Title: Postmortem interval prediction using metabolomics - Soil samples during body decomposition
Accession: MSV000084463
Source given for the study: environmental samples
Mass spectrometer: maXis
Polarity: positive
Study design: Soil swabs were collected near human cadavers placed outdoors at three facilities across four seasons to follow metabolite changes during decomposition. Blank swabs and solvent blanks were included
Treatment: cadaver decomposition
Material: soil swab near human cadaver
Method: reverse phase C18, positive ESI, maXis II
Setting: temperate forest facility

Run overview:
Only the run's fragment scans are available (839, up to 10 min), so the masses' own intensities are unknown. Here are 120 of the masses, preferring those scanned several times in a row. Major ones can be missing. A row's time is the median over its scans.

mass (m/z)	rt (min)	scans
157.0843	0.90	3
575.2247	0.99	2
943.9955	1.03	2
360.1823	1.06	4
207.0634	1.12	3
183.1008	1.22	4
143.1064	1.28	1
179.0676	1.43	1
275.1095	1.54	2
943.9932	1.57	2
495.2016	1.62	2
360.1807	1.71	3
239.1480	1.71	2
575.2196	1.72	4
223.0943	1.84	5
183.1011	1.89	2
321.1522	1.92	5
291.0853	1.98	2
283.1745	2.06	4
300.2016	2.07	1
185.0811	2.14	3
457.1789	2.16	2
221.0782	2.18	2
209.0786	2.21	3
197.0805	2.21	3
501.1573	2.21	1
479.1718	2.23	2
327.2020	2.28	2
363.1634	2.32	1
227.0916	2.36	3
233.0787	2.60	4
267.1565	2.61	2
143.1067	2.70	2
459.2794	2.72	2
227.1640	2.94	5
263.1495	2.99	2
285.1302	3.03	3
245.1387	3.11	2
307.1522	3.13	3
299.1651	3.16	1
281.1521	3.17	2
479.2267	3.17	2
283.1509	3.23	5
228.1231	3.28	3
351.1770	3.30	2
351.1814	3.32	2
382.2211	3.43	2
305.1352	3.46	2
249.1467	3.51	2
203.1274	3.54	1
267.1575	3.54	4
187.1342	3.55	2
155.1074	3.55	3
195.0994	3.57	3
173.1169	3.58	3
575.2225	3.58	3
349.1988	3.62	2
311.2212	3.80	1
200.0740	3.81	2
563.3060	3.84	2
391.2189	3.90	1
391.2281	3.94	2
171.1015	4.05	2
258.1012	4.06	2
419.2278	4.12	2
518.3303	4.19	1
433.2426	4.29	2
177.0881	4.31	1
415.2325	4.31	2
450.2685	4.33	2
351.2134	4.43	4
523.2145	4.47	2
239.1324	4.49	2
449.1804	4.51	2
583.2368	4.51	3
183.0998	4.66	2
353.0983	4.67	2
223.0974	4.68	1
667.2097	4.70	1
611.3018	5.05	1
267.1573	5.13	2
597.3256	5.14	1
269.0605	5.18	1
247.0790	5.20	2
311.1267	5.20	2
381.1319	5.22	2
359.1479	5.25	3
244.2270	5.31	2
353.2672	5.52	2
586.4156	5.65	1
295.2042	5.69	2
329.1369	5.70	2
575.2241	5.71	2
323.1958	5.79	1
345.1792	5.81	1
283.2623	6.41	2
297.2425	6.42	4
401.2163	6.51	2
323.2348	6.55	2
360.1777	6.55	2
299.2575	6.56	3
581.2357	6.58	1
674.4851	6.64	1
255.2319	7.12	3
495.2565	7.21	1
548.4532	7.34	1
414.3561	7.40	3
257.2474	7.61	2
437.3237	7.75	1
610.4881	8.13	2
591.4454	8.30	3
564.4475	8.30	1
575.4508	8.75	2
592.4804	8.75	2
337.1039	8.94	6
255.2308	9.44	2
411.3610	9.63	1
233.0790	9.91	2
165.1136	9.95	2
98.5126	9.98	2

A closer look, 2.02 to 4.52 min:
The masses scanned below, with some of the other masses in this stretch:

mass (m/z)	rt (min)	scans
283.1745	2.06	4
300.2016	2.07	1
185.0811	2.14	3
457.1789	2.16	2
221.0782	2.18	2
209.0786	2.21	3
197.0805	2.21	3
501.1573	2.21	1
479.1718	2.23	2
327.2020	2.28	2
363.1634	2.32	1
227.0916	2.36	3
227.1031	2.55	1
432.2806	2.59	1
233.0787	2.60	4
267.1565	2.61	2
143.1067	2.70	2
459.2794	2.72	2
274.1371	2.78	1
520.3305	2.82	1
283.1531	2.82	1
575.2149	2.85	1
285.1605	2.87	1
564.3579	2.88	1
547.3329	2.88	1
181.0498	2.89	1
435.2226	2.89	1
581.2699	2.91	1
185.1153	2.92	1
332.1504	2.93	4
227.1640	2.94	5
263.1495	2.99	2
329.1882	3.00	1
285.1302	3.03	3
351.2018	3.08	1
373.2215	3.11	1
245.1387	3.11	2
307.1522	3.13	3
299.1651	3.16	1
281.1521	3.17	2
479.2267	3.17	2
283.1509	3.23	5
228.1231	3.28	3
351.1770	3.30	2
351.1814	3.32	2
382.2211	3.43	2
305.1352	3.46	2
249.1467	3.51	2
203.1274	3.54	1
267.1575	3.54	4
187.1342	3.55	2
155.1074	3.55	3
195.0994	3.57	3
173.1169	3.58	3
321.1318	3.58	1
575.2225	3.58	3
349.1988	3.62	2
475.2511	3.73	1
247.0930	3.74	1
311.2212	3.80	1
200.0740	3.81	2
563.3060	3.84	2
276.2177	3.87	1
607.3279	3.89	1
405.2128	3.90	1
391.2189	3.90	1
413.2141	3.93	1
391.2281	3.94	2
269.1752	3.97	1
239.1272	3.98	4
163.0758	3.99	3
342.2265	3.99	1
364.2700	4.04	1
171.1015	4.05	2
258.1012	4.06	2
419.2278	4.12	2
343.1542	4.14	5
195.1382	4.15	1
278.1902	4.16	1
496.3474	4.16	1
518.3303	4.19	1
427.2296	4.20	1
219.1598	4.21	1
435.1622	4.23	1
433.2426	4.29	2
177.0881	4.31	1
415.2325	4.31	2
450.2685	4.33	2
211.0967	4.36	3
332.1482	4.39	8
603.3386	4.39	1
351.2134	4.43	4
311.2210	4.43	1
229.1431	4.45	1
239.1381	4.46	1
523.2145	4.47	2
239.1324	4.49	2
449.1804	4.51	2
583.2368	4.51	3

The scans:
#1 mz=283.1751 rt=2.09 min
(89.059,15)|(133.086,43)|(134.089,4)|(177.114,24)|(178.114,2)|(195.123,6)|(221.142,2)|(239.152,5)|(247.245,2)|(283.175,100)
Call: Best structure, with high confidence: Hexaethylene glycol, OCCOCCOCCOCCOCCOCCO (C12H26O7, [M+H]+).
Assigned peaks: 89.059 C4H9O2+ (*CCOCCO); 133.086 C6H13O3+ (*CCOCCOCCO); 177.114 C8H17O4+ (*CCOCCOCCOCCO); 195.123 C8H19O5+ (*OCCOCCOCCOCCO); 283.175 precursor
Chance of each structure for C12H26O7 [M+H]+: 93% Hexaethylene glycol, OCCOCCOCCOCCOCCOCCO; 7% none of these

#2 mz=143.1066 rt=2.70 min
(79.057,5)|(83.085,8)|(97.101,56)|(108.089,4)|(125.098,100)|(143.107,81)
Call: Ion C8H15O2+, likely [M+H]+ of C8H14O2; structure open.
Assigned peaks: 83.085 C6H11+ loss of C2H4O2; 97.101 C7H13+ loss of CH2O2; 125.098 C8H13O+ loss of H2O; 143.107 precursor
Chance of each structure for C8H14O2 [M+H]+: 16% gamma-Octanolactone, CCCCC1CCC(=O)O1; 12% CCCC1CCCC(=O)O1; 72% none of these

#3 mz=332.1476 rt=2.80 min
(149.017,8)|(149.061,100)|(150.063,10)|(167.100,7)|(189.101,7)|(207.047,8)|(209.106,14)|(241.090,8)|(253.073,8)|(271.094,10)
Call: Ion formula probably C18H22NO5+.
Assigned peaks: 149.061 C9H9O2+; 271.094 C16H15O4+ loss of C2H7NO

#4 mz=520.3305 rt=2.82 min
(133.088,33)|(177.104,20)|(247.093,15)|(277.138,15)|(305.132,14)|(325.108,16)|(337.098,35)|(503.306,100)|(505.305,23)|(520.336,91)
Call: Ion formula probably C22H50NO12+. A better scan would help confirm this.

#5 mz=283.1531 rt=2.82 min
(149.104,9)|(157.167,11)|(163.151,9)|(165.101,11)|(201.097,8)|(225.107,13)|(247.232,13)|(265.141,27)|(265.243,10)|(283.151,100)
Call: Ion formula probably C15H23O5+.

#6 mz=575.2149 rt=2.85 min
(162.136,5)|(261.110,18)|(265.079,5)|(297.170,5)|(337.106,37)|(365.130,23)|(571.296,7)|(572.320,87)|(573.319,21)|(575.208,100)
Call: Ion formula probably C27H36NaO12+. A better scan would help confirm this.

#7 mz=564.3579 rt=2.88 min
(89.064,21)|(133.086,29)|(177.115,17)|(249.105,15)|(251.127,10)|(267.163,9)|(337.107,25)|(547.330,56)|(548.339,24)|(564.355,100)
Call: Composition C24H54NO13+; not identified further. A better scan would help confirm this.

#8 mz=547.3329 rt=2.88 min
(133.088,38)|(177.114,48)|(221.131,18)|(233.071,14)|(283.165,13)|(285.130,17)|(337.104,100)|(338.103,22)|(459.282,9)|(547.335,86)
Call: Composition C24H51O13+; not identified further. A better scan would help confirm this.

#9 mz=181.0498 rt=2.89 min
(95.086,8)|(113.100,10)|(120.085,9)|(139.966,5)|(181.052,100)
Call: Ion formula probably C9H9O4+. A better scan would help confirm this.

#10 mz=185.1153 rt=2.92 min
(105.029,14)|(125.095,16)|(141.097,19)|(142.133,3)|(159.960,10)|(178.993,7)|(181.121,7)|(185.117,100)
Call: Composition C10H17O3+; not identified further. A better scan would help confirm this.

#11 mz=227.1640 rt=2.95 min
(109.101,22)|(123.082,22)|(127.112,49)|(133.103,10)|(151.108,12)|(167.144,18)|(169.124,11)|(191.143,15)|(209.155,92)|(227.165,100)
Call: Ion C13H23O3+, likely [M+H]+ of C13H22O3; structure open.
Assigned peaks: 109.101 C8H13+; 123.082 C8H11O+; 127.112 C8H15O+; 167.144 C11H19O+ loss of C2H4O2; 191.143 C13H19O+ loss of 2 H2O; 209.155 C13H21O2+ loss of H2O; 227.165 precursor

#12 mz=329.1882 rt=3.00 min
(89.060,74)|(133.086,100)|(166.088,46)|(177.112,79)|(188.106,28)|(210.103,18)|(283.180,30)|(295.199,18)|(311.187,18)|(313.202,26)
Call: Mass differences fit H2S to 295.199. By mass alone: 89.060 C4H9O2+. Often a marker: 89.060 (polyethylene glycol unit); isomers are possible.

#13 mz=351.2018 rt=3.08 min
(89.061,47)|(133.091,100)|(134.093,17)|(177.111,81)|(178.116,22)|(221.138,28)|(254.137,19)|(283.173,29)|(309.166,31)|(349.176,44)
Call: By mass alone: 89.061 C4H9O2+. Often a marker: 89.061 (polyethylene glycol unit); isomers are possible.

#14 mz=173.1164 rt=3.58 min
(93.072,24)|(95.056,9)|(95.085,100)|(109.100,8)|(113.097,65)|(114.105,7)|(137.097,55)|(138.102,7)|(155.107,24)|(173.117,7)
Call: Ion C9H17O3+, likely [M+H]+ of C9H16O3; structure open.
Assigned peaks: 93.072 C7H9+; 95.085 C7H11+ loss of C2H6O3; 109.100 C8H13+ loss of CH2O2 + H2O; 113.097 C7H13O+ loss of C2H4O2; 137.097 C9H13O+ loss of 2 H2O; 155.107 C9H15O2+ loss of H2O; 173.117 precursor

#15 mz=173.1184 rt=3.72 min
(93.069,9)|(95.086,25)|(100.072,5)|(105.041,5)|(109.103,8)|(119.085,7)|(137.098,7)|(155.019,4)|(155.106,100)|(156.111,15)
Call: Ion C9H17O3+, likely [M+H]+ of C9H16O3; structure open.
Assigned peaks: 93.069 C7H9+; 95.086 C7H11+ loss of C2H6O3; 109.103 C8H13+ loss of CH2O2 + H2O; 119.085 C9H11+ loss of 3 H2O; 137.098 C9H13O+ loss of 2 H2O; 155.106 C9H15O2+ loss of H2O
Chance of each structure for C9H16O3 [M+H]+: 20% 4-oxononanoic acid, CCCCCC(=O)CCC(=O)O; 6% 6-(2-hydroxybutyl)oxan-2-one, CCC(O)CC1CCCC(=O)O1; 74% none of these

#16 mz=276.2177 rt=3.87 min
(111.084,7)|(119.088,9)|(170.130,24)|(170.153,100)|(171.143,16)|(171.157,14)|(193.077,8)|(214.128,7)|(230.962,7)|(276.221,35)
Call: Ion formula probably C14H30NO4+. A better scan would help confirm this.
Assigned peaks: 170.153 C10H20NO+
Chance of each structure for C14H29NO4 [M+H]+: 11% N-[2-[2-(2-hydroxyethoxy)ethoxy]ethyl]octanamide, CCCCCCCC(=O)NCCOCCOCCO; 89% none of these

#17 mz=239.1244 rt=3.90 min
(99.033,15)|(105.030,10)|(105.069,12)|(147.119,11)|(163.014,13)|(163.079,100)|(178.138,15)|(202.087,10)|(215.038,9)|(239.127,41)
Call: Composition C13H19O4+; not identified further. A better scan would help confirm this. Some main peaks are unassigned, so the spectrum may be mixed.

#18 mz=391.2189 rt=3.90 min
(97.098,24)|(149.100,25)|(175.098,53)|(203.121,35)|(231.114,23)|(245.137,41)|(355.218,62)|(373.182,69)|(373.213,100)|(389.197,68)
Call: Mass differences fit H2O to 373.213.

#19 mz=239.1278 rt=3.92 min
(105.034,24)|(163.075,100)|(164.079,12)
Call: Ion C13H19O4+, likely [M+H]+ of C13H18O4; structure open. Class: Benzene and substituted derivatives.
Assigned peaks: 105.034 C7H5O+; 163.075 C10H11O2+ loss of C3H8O2

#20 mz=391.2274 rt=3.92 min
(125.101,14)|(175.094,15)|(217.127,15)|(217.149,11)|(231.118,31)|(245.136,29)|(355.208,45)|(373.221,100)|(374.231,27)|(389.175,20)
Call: [M+H]+ of C15H30N6O6, probably OCCN(CCO)c1nc(N(CCO)CCO)nc(N(CCO)CCO)n1.
Assigned peaks: 217.127 C8H17N4O3+; 231.118 C7H15N6O3+; 355.208 C15H27N6O4+ loss of 2 H2O; 373.221 C15H29N6O5+ loss of H2O
Chance of each structure for C15H30N6O6 [M+H]+: 71% OCCN(CCO)c1nc(N(CCO)CCO)nc(N(CCO)CCO)n1; 29% none of these

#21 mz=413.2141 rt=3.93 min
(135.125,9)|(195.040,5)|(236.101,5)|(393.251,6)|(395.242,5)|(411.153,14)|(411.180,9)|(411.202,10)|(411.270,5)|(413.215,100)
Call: No annotation.

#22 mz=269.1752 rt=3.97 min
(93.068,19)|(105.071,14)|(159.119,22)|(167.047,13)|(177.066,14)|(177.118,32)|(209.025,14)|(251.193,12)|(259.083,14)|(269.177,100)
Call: Ion formula probably C15H25O4+. A better scan would help confirm this.

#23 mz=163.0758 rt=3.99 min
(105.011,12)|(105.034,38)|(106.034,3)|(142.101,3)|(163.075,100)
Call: Composition C10H11O2+; not identified further. Possibly formed in the source.
Assigned peaks: 105.034 C7H5O+ loss of C3H6O; 163.075 precursor

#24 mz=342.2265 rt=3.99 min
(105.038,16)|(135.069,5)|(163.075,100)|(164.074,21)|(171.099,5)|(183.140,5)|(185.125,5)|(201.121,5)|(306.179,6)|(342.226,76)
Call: Ion formula probably C18H32NO5+.
Assigned peaks: 163.075 C10H11O2+; 342.226 precursor

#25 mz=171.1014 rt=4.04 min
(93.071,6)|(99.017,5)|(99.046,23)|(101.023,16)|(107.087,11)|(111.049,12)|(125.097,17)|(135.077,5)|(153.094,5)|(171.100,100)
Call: Ion C9H15O3+, likely [M+H]+ of C9H14O3; structure open. A better scan would help confirm this.
Assigned peaks: 93.071 C7H9+ loss of C2H6O3; 99.046 C5H7O2+ loss of C4H8O; 101.023 C4H5O3+ loss of C5H10; 107.087 C8H11+ loss of CH2O2 + H2O; 125.097 C8H13O+ loss of CH2O2; 171.100 precursor
Chance of each structure for C9H14O3 [M+H]+: 10% 4-methoxy-2-propyl-2,3-dihydropyran-6-one, CCCC1CC(OC)=CC(=O)O1; 90% none of these

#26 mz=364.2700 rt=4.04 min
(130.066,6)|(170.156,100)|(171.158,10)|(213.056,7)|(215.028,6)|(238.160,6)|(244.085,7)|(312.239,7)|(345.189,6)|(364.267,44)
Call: By mass alone: 170.156 C10H20NO+. Formula candidates: C18H38NO6+, score 0.09.

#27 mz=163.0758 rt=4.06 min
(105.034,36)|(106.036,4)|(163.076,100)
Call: Ion formula probably C10H11O2+. Possibly formed in the source.
Assigned peaks: 105.034 C7H5O+ loss of C3H6O; 163.076 precursor

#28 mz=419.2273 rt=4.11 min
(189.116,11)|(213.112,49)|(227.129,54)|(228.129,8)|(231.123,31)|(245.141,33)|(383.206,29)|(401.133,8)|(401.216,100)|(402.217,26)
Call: Ion formula probably C20H35O9+.
Assigned peaks: 213.112 C11H17O4+; 227.129 C12H19O4+; 231.123 C11H19O5+; 383.206 C20H31O7+ loss of 2 H2O; 401.216 C20H33O8+ loss of H2O

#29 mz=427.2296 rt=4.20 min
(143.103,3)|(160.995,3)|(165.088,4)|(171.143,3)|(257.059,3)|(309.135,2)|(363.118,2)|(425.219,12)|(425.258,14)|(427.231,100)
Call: Composition C20H36NaO8+; not identified further. Another ion of the same compound would help confirm this.

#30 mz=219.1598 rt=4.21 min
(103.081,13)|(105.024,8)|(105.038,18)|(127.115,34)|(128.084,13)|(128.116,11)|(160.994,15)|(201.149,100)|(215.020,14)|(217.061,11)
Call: A weak lead: MG 8:0, C11H22O4, [M+H]+.

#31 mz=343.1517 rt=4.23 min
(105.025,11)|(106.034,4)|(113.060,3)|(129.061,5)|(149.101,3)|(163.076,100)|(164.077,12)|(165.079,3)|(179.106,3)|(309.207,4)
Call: Tentatively Di(propylene glycol) dibenzoate, CC(COCC(C)OC(=O)c1ccccc1)OC(=O)c1ccccc1 or a related isomer (C20H22O5, [M+H]+).
Assigned peaks: 163.076 C10H11O2+
Chance of each structure for C20H22O5 [M+H]+: 46% Di(propylene glycol) dibenzoate, CC(COCC(C)OC(=O)c1ccccc1)OC(=O)c1ccccc1; 54% none of these

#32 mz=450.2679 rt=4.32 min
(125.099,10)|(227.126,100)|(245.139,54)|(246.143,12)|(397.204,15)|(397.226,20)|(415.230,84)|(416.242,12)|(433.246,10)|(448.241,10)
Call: Ion formula probably C21H40NO9+.
Assigned peaks: 227.126 C12H19O4+; 245.139 C12H21O5+; 397.226 C21H33O7+ loss of 2 H2O + NH3; 415.230 C21H35O8+ loss of H2O + NH3; 433.246 C21H37O9+ loss of NH3

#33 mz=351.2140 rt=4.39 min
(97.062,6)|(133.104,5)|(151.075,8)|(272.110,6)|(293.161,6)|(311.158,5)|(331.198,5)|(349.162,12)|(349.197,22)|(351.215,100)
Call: Ion formula probably C18H32NaO5+. Another ion of the same compound would help confirm this.

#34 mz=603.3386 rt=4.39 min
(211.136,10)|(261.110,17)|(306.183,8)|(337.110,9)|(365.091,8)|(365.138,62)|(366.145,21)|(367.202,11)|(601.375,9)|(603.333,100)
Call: Ion formula probably C30H51O12+. This spectrum alone may not be enough to confirm it.

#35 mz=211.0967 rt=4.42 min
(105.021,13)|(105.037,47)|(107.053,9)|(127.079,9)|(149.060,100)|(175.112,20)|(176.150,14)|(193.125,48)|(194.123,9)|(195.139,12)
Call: Ion formula probably C11H15O4+. A better scan would help confirm this.

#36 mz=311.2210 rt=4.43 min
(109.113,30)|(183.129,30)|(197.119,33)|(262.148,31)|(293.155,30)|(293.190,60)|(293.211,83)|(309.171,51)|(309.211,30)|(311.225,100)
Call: Composition C18H31O4+; not identified further. A better scan would help confirm this. Some main peaks are unassigned, so the spectrum may be mixed.

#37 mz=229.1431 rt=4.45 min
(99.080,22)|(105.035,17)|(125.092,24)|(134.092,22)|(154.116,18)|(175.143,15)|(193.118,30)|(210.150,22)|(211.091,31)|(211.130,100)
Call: Ion formula probably C12H21O4+. A better scan would help confirm this.

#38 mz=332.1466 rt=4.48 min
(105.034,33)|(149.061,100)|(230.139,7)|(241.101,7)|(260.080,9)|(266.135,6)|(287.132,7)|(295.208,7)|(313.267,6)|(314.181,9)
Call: Ion C18H22NO5+, likely [M+NH4]+ of C18H18O5; structure open. A better scan would help confirm this.
Assigned peaks: 105.034 C7H5O+; 149.061 C9H9O2+
Chance of each structure for C18H18O5 [M+NH4]+: 32% Diethylene glycol dibenzoate, O=C(OCCOCCOC(=O)c1ccccc1)c1ccccc1; 68% none of these

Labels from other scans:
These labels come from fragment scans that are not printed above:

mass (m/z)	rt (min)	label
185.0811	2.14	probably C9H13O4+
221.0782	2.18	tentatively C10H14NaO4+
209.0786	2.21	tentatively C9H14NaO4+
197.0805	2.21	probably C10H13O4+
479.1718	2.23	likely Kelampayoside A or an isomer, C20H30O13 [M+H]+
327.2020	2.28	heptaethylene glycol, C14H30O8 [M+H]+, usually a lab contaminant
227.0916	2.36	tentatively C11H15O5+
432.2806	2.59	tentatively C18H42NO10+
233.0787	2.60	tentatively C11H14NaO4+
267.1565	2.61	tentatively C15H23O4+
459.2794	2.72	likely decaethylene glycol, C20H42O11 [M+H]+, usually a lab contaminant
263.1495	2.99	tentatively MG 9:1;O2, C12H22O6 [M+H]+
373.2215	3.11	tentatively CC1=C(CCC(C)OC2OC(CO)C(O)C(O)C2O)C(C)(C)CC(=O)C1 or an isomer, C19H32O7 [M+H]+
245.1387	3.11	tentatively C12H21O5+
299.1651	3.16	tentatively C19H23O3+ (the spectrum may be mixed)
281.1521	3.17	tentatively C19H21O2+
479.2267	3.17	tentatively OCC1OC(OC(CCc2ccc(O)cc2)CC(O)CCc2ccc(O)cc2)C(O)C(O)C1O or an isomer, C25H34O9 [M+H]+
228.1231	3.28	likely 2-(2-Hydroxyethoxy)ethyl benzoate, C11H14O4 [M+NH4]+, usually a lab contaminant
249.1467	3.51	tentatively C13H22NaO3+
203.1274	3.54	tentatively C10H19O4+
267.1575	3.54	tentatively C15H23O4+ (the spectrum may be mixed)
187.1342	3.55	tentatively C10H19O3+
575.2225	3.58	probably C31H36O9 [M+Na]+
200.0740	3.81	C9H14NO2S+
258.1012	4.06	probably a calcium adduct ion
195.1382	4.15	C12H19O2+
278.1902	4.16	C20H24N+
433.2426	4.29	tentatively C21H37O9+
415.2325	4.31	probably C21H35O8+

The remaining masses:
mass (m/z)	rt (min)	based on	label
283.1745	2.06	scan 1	Hexaethylene glycol, C12H26O7 [M+H]+, usually a lab contaminant
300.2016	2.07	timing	probably [M+NH4]+ of the molecule that gives 283.1745 (Hexaethylene glycol), usually a lab contaminant
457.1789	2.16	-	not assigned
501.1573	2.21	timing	probably [M+Na]+ of the molecule that gives 479.1718 (likely Kelampayoside A or an isomer)
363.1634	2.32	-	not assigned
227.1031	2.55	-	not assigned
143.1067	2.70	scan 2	probably C8H14O2 [M+H]+
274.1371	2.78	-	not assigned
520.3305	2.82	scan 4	tentatively C22H50NO12+
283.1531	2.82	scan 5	tentatively C15H23O5+
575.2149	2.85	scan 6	tentatively C27H36NaO12+
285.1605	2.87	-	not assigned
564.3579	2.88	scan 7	probably C24H54NO13+
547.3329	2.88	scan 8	probably C24H51O13+
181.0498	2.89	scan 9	tentatively C9H9O4+
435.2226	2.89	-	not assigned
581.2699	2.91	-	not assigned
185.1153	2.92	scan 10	probably C10H17O3+
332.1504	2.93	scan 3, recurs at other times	tentatively C18H22NO5+ (perhaps background, or a peak's tail)
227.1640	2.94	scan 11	probably C13H22O3 [M+H]+
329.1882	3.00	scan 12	not assigned
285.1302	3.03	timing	probably [M+Na]+ of the molecule that gives 263.1495 (tentatively MG 9:1;O2)
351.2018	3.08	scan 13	not assigned
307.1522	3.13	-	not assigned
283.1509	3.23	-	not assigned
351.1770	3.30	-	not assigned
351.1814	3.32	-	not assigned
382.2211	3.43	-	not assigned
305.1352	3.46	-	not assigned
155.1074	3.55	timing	probably [M+H-H2O]+ of the molecule that gives 173.1169 (C9H16O3)
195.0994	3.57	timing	probably [M+Na]+ of the molecule that gives 173.1169 (C9H16O3)
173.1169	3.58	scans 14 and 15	probably C9H16O3 [M+H]+
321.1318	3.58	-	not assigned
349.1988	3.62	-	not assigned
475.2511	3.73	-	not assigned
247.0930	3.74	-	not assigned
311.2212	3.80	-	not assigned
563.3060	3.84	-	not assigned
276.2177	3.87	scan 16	tentatively C14H30NO4+
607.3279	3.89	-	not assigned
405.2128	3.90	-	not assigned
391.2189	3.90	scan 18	not assigned
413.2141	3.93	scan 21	not assigned
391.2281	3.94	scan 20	likely OCCN(CCO)c1nc(N(CCO)CCO)nc(N(CCO)CCO)n1, C15H30N6O6 [M+H]+, usually a lab contaminant
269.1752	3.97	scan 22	tentatively C15H25O4+
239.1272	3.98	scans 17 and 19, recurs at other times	probably C13H18O4 [M+H]+ (perhaps background, or a peak's tail)
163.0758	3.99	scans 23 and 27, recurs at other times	C10H11O2+ (perhaps background, or a peak's tail)
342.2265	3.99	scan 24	tentatively C18H32NO5+
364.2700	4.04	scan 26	not assigned
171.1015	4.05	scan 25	probably C9H14O3 [M+H]+
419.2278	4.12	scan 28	tentatively C20H35O9+
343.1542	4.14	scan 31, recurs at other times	tentatively Di(propylene glycol) dibenzoate or an isomer, C20H22O5 [M+H]+, usually a lab contaminant (perhaps background, or a peak's tail)
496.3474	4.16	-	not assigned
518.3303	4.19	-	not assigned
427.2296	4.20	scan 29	probably C20H36NaO8+
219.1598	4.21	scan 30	tentatively MG 8:0, C11H22O4 [M+H]+
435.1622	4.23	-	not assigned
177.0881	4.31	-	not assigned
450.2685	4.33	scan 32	tentatively C21H40NO9+
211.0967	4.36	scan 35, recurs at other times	tentatively C11H15O4+ (perhaps background, or a peak's tail)
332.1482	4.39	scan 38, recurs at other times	probably C18H18O5 [M+NH4]+ (perhaps background, or a peak's tail)
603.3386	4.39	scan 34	tentatively C30H51O12+
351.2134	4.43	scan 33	tentatively C18H32NaO5+
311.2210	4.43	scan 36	probably C18H31O4+ (the spectrum may be mixed)
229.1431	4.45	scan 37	tentatively C12H21O4+
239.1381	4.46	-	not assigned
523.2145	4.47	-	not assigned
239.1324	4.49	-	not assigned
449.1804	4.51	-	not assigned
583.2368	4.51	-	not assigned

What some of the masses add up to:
- At 2.06 min, 2 masses probably come from one molecule, Hexaethylene glycol (C12H26O7), usually a lab contaminant: 283.1745 [M+H]+ and 300.2016 [M+NH4]+.
- At 2.23 min, 2 masses probably come from one molecule, likely Kelampayoside A or an isomer (C20H30O13): 479.1718 [M+H]+ and 501.1573 [M+Na]+.
- At 2.99 min, 2 masses probably come from one molecule, tentatively MG 9:1;O2 (C12H22O6): 263.1495 [M+H]+ and 285.1302 [M+Na]+.
- At 3.58 min, 3 masses probably come from one molecule, C9H16O3: 173.1169 [M+H]+, 195.0994 [M+Na]+ and 155.1074 [M+H-H2O]+.